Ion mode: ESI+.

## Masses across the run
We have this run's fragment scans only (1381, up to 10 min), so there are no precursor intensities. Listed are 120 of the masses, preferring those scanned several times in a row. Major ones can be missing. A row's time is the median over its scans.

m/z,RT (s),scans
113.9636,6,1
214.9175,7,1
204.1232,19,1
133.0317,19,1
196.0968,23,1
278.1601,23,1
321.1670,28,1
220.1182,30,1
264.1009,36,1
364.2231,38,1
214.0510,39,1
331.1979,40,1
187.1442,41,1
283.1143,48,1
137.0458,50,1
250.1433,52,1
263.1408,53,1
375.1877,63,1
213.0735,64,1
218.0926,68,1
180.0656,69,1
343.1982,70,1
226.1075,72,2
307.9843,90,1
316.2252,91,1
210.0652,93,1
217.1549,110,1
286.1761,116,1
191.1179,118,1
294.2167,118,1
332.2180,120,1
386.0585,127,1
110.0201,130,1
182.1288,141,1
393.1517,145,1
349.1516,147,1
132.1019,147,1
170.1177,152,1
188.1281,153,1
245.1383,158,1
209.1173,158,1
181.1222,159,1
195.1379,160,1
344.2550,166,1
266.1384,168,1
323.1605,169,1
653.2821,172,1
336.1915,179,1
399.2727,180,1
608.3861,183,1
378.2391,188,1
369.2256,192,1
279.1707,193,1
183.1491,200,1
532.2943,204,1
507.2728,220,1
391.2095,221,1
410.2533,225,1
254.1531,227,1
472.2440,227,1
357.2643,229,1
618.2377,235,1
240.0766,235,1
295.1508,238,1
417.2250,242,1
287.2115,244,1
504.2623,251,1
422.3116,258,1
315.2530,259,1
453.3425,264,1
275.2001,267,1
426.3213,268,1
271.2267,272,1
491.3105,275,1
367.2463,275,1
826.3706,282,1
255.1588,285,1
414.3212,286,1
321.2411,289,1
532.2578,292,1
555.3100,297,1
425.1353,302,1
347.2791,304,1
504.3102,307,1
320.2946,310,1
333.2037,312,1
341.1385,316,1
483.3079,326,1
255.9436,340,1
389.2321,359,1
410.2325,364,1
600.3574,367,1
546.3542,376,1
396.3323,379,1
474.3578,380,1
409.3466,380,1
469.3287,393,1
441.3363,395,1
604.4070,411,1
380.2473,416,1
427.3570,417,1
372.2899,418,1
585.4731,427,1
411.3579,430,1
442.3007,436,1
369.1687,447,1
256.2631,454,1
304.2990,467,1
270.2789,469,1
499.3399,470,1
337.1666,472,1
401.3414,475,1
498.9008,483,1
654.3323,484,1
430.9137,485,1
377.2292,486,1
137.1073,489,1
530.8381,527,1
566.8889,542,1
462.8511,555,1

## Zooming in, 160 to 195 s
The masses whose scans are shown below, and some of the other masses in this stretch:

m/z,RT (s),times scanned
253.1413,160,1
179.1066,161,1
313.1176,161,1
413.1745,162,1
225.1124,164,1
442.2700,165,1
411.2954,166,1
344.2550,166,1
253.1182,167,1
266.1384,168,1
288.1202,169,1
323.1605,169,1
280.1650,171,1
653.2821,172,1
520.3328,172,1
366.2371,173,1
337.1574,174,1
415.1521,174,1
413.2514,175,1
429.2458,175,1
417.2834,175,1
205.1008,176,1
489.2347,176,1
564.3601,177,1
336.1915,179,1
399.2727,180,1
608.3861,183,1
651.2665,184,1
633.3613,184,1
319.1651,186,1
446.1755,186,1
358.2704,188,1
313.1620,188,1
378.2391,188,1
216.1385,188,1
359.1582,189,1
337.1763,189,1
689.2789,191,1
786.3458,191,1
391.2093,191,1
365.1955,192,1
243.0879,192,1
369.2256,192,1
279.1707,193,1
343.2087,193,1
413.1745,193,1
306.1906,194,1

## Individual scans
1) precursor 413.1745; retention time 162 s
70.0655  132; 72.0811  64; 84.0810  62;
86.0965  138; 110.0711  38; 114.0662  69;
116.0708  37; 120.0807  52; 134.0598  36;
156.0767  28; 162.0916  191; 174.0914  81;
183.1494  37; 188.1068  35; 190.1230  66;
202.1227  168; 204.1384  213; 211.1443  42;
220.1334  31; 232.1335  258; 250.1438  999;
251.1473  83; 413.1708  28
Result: By mass alone: 120.0807 C8H10N+, 114.0662 C4H8N3O+, 86.0965 C5H12N+, 84.0810 C5H10N+, 72.0811 C4H10N+, 70.0655 C4H8N+. Formula candidates: C19H29N2O6S+ 0.27.

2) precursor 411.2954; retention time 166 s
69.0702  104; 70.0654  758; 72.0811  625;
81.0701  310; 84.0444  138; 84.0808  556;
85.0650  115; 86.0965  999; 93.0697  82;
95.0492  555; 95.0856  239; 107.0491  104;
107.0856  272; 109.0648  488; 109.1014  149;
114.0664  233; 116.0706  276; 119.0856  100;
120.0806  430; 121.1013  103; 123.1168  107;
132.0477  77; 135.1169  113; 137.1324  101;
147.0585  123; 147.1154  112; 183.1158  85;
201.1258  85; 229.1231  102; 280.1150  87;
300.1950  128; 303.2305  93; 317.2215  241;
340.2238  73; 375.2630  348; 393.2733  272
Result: By mass alone: 137.1324 C10H17+, 135.1169 C10H15+, 123.1168 C9H15+, 121.1013 C9H13+, 120.0806 C8H10N+, 119.0856 C9H11+, 116.0706 C5H10NO2+, 109.1014 C8H13+, 109.0648 C7H9O+, 107.0856 C8H11+, 107.0491 C7H7O+, 95.0856 C7H11+, 95.0492 C6H7O+, 93.0697 C7H9+, 86.0965 C5H12N+, 85.0650 C5H9O+, 84.0808 C5H10N+, 84.0444 C4H6NO+, 81.0701 C6H9+, 72.0811 C4H10N+, 70.0654 C4H8N+, 69.0702 C5H9+. Possible markers: 120.0806 (phenylalanine immonium), 86.0965 (leucine or isoleucine immonium), 84.0808 (lysine or pipecolate immonium).

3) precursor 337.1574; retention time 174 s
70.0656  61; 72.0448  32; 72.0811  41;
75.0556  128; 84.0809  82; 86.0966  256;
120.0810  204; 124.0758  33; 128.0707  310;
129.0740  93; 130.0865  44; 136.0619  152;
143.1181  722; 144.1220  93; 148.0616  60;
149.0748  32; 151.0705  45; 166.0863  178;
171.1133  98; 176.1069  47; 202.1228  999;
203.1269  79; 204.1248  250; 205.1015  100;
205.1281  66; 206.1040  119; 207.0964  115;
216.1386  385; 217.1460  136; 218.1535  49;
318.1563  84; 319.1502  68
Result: Ion formula probably C17H25N2O3S+.
Assigned peaks:
  m/z 70.0656 C4H8N+
  m/z 72.0811 C4H10N+
  m/z 75.0556 C2H7N2O+
  m/z 84.0809 C5H10N+
  m/z 86.0966 C5H12N+
  m/z 120.0810 C8H10N+
  m/z 128.0707 C6H10NO2+
  m/z 130.0865 C6H12NO2+
  m/z 143.1181 C7H15N2O+ loss of C10H10O2S
  m/z 166.0863 C9H12NO2+ loss of C8H13NOS
  m/z 171.1133 C8H15N2O2+ loss of C9H10OS
  m/z 176.1069 C11H14NO+ loss of C6H11NO2S
  m/z 202.1228 C13H16NO+ loss of C4H9NO2S
  m/z 216.1386 C14H18NO+ loss of C3H7NO2S
  m/z 217.1460 C14H19NO+•
  m/z 218.1535 C14H20NO+ loss of C3H5NO2S

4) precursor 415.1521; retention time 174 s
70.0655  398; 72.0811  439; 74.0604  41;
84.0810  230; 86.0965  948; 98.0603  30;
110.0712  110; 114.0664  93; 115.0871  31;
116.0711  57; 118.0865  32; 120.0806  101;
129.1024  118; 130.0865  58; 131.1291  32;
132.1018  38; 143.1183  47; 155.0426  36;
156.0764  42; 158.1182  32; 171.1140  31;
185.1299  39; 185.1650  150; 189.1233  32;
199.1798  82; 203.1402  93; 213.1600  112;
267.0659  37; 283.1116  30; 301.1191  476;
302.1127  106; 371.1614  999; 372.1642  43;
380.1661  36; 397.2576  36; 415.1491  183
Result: Losses from the precursor: CO2 to 371.1614. By mass alone: 130.0865 C6H12NO2+, 129.1024 C6H13N2O+, 120.0806 C8H10N+, 116.0711 C5H10NO2+, 110.0712 C5H8N3+, 86.0965 C5H12N+, 84.0810 C5H10N+, 72.0811 C4H10N+, 70.0655 C4H8N+. Possible markers: 86.0965 (leucine or isoleucine immonium), 84.0810 (lysine or pipecolate immonium), 70.0655 (proline immonium).

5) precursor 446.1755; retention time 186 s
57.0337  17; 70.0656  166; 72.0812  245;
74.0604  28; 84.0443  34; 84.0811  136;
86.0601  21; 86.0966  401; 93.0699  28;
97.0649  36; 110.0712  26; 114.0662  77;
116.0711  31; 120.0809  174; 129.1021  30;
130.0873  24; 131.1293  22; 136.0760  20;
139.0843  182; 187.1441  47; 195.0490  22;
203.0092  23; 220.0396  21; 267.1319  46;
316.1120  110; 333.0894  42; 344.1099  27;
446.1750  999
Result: By mass alone: 136.0760 C8H10NO+, 131.1293 C5H15N4+, 120.0809 C8H10N+, 116.0711 C5H10NO2+, 114.0662 C4H8N3O+, 110.0712 C5H8N3+, 97.0649 C6H9O+, 93.0699 C7H9+, 86.0966 C5H12N+, 86.0601 C4H8NO+, 84.0811 C5H10N+, 84.0443 C4H6NO+, 74.0604 C3H8NO+, 72.0812 C4H10N+, 70.0656 C4H8N+. Possible markers: 120.0809 (phenylalanine immonium), 86.0966 (leucine or isoleucine immonium), 84.0811 (lysine or pipecolate immonium).

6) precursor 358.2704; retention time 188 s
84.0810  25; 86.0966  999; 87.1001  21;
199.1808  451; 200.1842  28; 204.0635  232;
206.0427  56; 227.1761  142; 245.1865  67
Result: C18H36N3O4+; most likely C18H35N3O4 as [M+H]+. No structure assigned.
Assigned peaks:
  m/z 86.0966 C5H12N+
  m/z 199.1808 C11H23N2O+ loss of C7H13NO3
  m/z 227.1761 C12H23N2O2+ loss of C6H13NO2
  m/z 245.1865 C12H25N2O3+ loss of C6H11NO
Possible structures for C18H35N3O4 [M+H]+ (probability):
  Leu-leu-leu, CC(C)CC(N)C(=O)NC(CC(C)C)C(=O)NC(CC(C)C)C(=O)O 15%
  Ile-Ile-Ile, CCC(C)C(N)C(=O)NC(C(=O)NC(C(=O)O)C(C)CC)C(C)CC 4%
  not listed 81%

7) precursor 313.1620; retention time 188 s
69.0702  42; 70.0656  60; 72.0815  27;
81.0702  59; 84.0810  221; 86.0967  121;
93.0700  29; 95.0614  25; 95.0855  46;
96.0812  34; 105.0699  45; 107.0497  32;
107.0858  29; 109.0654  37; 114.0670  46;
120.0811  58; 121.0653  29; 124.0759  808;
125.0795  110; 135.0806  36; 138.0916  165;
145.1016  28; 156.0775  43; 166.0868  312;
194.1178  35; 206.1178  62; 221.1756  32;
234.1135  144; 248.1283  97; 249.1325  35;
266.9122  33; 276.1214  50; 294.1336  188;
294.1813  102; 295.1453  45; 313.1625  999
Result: By mass alone: 138.0916 C8H12NO+, 124.0759 C7H10NO+, 120.0811 C8H10N+, 105.0699 C8H9+, 95.0855 C7H11+, 86.0967 C5H12N+, 84.0810 C5H10N+, 81.0702 C6H9+, 70.0656 C4H8N+, 69.0702 C5H9+. Possible markers: 84.0810 (lysine or pipecolate immonium).

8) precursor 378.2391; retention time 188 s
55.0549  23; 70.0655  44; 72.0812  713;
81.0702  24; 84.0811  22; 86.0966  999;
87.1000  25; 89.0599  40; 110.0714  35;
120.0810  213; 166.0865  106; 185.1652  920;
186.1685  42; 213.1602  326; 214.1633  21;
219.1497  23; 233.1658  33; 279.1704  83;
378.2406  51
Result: C20H32N3O4+; most likely C20H31N3O4 as [M+H]+. No structure assigned. Class: Polypeptides.
Assigned peaks:
  m/z 70.0655 C4H8N+
  m/z 72.0812 C4H10N+
  m/z 86.0966 C5H12N+
  m/z 120.0810 C8H10N+
  m/z 166.0865 C9H12NO2+
  m/z 185.1652 C10H21N2O+ loss of C10H11NO3
  m/z 213.1602 C11H21N2O2+ loss of C9H11NO2
  m/z 279.1704 C15H23N2O3+ loss of C5H9NO
  m/z 378.2406 precursor
Possible structures for C20H31N3O4 [M+H]+ (probability):
  Val-Leu-Phe, CC(C)CC(NC(=O)C(N)C(C)C)C(=O)NC(Cc1ccccc1)C(=O)O 19%
  Val-Ile-Phe, CCC(C)C(NC(=O)C(N)C(C)C)C(=O)NC(Cc1ccccc1)C(=O)O 8%
  not listed 73%

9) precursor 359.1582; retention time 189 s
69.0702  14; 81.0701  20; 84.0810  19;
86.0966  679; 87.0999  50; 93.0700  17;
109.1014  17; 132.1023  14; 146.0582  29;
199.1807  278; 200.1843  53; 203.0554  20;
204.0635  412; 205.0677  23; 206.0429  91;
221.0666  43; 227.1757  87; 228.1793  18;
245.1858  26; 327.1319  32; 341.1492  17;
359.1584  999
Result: C17H24N2NaO5+; most likely C17H24N2O5 as [M+Na]+. No structure assigned.
Assigned peaks:
  m/z 86.0966 C5H12N+
  m/z 146.0582 C7H9NNaO+
  m/z 204.0635 C9H11NNaO3+ loss of C8H13NO2
  m/z 206.0429 C8H9NNaO4+ loss of C9H15NO
  m/z 327.1319 C16H20N2NaO4+ loss of CH4O
  m/z 359.1584 precursor

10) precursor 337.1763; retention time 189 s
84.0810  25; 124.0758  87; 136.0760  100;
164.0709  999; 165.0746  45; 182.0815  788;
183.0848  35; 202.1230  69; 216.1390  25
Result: Appears at about the same time as scan 9, and together they fit one molecule, C17H24N2O5, as [M+Na]+ there and [M+H]+ here. That would make the ion C17H25N2O5+.
Assigned peaks:
  m/z 124.0758 C7H10NO+
  m/z 136.0760 C8H10NO+
  m/z 164.0709 C9H10NO2+ loss of C8H15NO3
  m/z 182.0815 C9H12NO3+ loss of C8H13NO2
  m/z 202.1230 C13H16NO+ loss of C4H9NO4

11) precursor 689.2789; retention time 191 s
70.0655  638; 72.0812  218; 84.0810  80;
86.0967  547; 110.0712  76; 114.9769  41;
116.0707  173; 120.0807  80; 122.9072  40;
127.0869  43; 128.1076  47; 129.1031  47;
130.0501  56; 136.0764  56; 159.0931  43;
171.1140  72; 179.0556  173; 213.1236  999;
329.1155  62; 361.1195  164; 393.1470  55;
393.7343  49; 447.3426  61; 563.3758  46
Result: Ion formula probably C34H42N4NaO10+. Another ion of the same compound would help confirm this.
Assigned peaks:
  m/z 70.0655 C4H8N+
  m/z 72.0812 C4H10N+
  m/z 84.0810 C5H10N+
  m/z 86.0967 C5H12N+
  m/z 110.0712 C5H8N3+
  m/z 116.0707 C5H10NO2+
  m/z 120.0807 C8H10N+
  m/z 127.0869 C6H11N2O+
  m/z 128.1076 C7H14NO+
  m/z 129.1031 C6H13N2O+
  m/z 130.0501 C5H8NO3+
  m/z 136.0764 C8H10NO+
  m/z 213.1236 C10H17N2O3+
  m/z 329.1155 C20H18NaO3+

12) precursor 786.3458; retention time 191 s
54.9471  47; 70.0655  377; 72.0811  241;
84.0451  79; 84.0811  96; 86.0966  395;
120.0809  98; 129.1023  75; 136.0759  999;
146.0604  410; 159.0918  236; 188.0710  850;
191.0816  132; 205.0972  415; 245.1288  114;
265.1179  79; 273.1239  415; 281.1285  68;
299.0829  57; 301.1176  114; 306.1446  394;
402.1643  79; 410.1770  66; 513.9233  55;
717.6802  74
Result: By mass alone: 159.0918 C10H11N2+, 136.0759 C8H10NO+, 129.1023 C6H13N2O+, 120.0809 C8H10N+, 86.0966 C5H12N+, 84.0811 C5H10N+, 84.0451 C4H6NO+, 72.0811 C4H10N+, 70.0655 C4H8N+. Possible markers: 159.0918 (tryptophan immonium), 136.0759 (tyrosine immonium), 86.0966 (leucine or isoleucine immonium).

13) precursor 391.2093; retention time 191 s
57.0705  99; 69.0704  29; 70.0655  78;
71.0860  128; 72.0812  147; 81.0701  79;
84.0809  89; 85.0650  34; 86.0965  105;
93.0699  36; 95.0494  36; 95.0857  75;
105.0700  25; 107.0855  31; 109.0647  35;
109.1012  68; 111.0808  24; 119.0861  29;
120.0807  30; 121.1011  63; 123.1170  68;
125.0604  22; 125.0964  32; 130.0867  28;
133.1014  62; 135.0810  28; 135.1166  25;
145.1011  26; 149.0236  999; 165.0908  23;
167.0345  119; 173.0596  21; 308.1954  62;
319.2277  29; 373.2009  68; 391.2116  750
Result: By mass alone: 133.1014 C10H13+, 123.1170 C9H15+, 121.1011 C9H13+, 109.1012 C8H13+, 95.0857 C7H11+, 86.0965 C5H12N+, 84.0809 C5H10N+, 81.0701 C6H9+, 72.0812 C4H10N+, 71.0860 C5H11+, 70.0655 C4H8N+, 57.0705 C4H9+.

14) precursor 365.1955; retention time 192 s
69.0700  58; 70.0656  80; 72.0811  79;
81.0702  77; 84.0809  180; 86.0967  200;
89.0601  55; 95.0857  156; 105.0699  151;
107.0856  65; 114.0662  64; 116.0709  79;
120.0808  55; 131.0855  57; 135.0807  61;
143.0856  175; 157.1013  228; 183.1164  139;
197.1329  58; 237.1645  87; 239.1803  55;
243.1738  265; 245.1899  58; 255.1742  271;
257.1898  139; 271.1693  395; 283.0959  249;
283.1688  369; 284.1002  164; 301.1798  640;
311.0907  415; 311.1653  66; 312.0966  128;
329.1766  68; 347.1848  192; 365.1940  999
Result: Losses from the precursor: H2O to 347.1848, 3 H2O to 311.1653, CH2O2 + H2O to 301.1798. By mass alone: 157.1013 C12H13+, 143.0856 C11H11+, 135.0807 C9H11O+, 131.0855 C10H11+, 120.0808 C8H10N+, 116.0709 C5H10NO2+, 114.0662 C4H8N3O+, 107.0856 C8H11+, 105.0699 C8H9+, 95.0857 C7H11+, 89.0601 C4H9O2+, 86.0967 C5H12N+, 84.0809 C5H10N+, 81.0702 C6H9+, 72.0811 C4H10N+, 70.0656 C4H8N+, 69.0700 C5H9+. Possible markers: 86.0967 (leucine or isoleucine immonium), 84.0809 (lysine or pipecolate immonium).

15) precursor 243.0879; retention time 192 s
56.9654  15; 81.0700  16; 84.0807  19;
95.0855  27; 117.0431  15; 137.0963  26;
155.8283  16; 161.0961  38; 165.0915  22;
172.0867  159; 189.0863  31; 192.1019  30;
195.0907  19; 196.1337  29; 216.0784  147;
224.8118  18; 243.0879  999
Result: [M+H]+ of C12H10N4O2; a weak lead is lumichrome, Cc1cc2nc3[nH]c(=O)[nH]c(=O)c3nc2cc1C or something close to it.

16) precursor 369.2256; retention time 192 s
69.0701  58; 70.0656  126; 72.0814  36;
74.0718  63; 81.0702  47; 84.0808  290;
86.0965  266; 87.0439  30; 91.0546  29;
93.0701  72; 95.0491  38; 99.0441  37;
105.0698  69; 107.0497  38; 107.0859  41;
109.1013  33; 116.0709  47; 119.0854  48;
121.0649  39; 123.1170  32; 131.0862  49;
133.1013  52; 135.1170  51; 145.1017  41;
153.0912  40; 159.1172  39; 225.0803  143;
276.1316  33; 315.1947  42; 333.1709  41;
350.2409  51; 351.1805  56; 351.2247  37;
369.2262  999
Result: Losses from the precursor: 3 H2O to 315.1947. By mass alone: 159.1172 C12H15+, 145.1017 C11H13+, 135.1170 C10H15+, 133.1013 C10H13+, 131.0862 C10H11+, 123.1170 C9H15+, 121.0649 C8H9O+, 119.0854 C9H11+, 116.0709 C5H10NO2+, 109.1013 C8H13+, 107.0859 C8H11+, 107.0497 C7H7O+, 105.0698 C8H9+, 99.0441 C5H7O2+, 95.0491 C6H7O+, 93.0701 C7H9+, 91.0546 C7H7+, 87.0439 C4H7O2+, 86.0965 C5H12N+, 84.0808 C5H10N+, 81.0702 C6H9+, 74.0718 C2H8N3+, 72.0814 C4H10N+, 70.0656 C4H8N+, 69.0701 C5H9+. Possible markers: 86.0965 (leucine or isoleucine immonium), 84.0808 (lysine or pipecolate immonium), 70.0656 (proline immonium).

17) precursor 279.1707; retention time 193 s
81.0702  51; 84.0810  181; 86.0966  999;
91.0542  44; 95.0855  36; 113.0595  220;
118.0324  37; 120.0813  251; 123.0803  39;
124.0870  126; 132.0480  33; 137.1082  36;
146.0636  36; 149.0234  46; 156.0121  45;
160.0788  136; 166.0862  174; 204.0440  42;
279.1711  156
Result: [M+H]+ of C15H22N2O3; a weak lead is H-Leu-Phe-OH, CC(C)CC(N)C(=O)NC(Cc1ccccc1)C(=O)O or something close to it.
Assigned peaks:
  m/z 81.0702 C6H9+ loss of C9H14N2O3
  m/z 84.0810 C5H10N+ loss of C10H13NO3
  m/z 86.0966 C5H12N+ loss of C10H11NO3
  m/z 91.0542 C7H7+ loss of C8H16N2O3
  m/z 113.0595 C6H9O2+ loss of C9H14N2O
  m/z 120.0813 C8H10N+ loss of C7H13NO3
  m/z 149.0234 C8H5O3+ loss of C7H18N2
  m/z 166.0862 C9H12NO2+ loss of C6H11NO
  m/z 279.1711 precursor
Possible structures for C15H22N2O3 [M+H]+ (probability):
  H-Leu-Phe-OH, CC(C)CC(N)C(=O)NC(Cc1ccccc1)C(=O)O 24%
  H-Ile-Phe, CCC(C)C(N)C(=O)NC(Cc1ccccc1)C(=O)O 6%
  not listed 70%

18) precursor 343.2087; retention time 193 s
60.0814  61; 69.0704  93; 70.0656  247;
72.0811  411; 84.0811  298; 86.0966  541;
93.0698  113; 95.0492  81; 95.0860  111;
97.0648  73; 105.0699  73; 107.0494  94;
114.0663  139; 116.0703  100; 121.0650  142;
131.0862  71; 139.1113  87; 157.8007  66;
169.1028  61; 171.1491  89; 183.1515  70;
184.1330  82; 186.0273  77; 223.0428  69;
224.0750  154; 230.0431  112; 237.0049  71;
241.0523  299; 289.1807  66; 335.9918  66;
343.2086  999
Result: Ion formula probably C14H27N6O4+. This spectrum alone may not be enough to confirm it.
Assigned peaks:
  m/z 60.0814 C3H10N+
  m/z 69.0704 C5H9+
  m/z 70.0656 C4H8N+
  m/z 72.0811 C4H10N+
  m/z 84.0811 C5H10N+
  m/z 86.0966 C5H12N+
  m/z 93.0698 C7H9+
  m/z 95.0492 C6H7O+
  m/z 95.0860 C7H11+
  m/z 97.0648 C6H9O+
  m/z 105.0699 C8H9+
  m/z 107.0494 C7H7O+
  m/z 114.0663 C4H8N3O+
  m/z 116.0703 C5H10NO2+
  m/z 121.0650 C8H9O+
  m/z 131.0862 C10H11+
  m/z 139.1113 C9H15O+
  m/z 171.1491 C9H19N2O+ loss of C5H8N4O3
  m/z 184.1330 C10H18NO2+ loss of C4H9N5O2
  m/z 343.2086 precursor
Possible structures for C14H26N6O4 [M+H]+ (probability):
  alanylprolylarginine, CC(N)C(=O)N1CCCC1C(=O)NC(CCCN=C(N)N)C(=O)O 30%
  not listed 70%

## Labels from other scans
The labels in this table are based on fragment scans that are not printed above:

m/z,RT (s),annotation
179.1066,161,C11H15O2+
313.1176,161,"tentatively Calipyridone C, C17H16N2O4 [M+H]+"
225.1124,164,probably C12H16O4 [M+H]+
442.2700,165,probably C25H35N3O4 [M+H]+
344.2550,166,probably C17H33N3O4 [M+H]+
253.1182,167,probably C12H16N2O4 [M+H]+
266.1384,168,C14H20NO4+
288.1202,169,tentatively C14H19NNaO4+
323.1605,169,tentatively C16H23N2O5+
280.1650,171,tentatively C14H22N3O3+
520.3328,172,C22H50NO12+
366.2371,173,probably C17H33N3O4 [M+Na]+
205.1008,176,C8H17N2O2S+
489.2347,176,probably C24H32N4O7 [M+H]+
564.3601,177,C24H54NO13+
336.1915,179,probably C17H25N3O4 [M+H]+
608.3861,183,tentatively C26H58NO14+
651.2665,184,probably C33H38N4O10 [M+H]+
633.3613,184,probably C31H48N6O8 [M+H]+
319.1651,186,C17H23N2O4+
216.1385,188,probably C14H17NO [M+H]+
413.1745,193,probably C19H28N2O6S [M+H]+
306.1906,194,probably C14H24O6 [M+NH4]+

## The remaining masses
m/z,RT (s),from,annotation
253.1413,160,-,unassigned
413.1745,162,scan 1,unassigned
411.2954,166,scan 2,unassigned
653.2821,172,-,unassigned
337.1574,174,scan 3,tentatively C17H25N2O3S+
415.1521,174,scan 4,unassigned
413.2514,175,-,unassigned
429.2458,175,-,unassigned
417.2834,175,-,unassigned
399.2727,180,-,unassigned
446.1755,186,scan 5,unassigned
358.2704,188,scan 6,probably C18H35N3O4 [M+H]+
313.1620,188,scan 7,unassigned
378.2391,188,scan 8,probably C20H31N3O4 [M+H]+
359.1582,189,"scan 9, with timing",probably [M+Na]+ of the molecule that gives 337.1763 (C17H24N2O5)
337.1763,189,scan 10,probably C17H24N2O5 [M+H]+
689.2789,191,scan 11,tentatively C34H42N4NaO10+
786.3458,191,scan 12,unassigned
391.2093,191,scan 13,unassigned
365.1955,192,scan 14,unassigned
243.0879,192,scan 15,"tentatively lumichrome or an isomer, C12H10N4O2 [M+H]+"
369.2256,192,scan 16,unassigned
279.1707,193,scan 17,"tentatively H-Leu-Phe-OH or an isomer, C15H22N2O3 [M+H]+"
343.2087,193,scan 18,tentatively C14H27N6O4+

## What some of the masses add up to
- At 189 s, 2 masses probably come from one molecule, C17H24N2O5: 337.1763 [M+H]+ and 359.1582 [M+Na]+.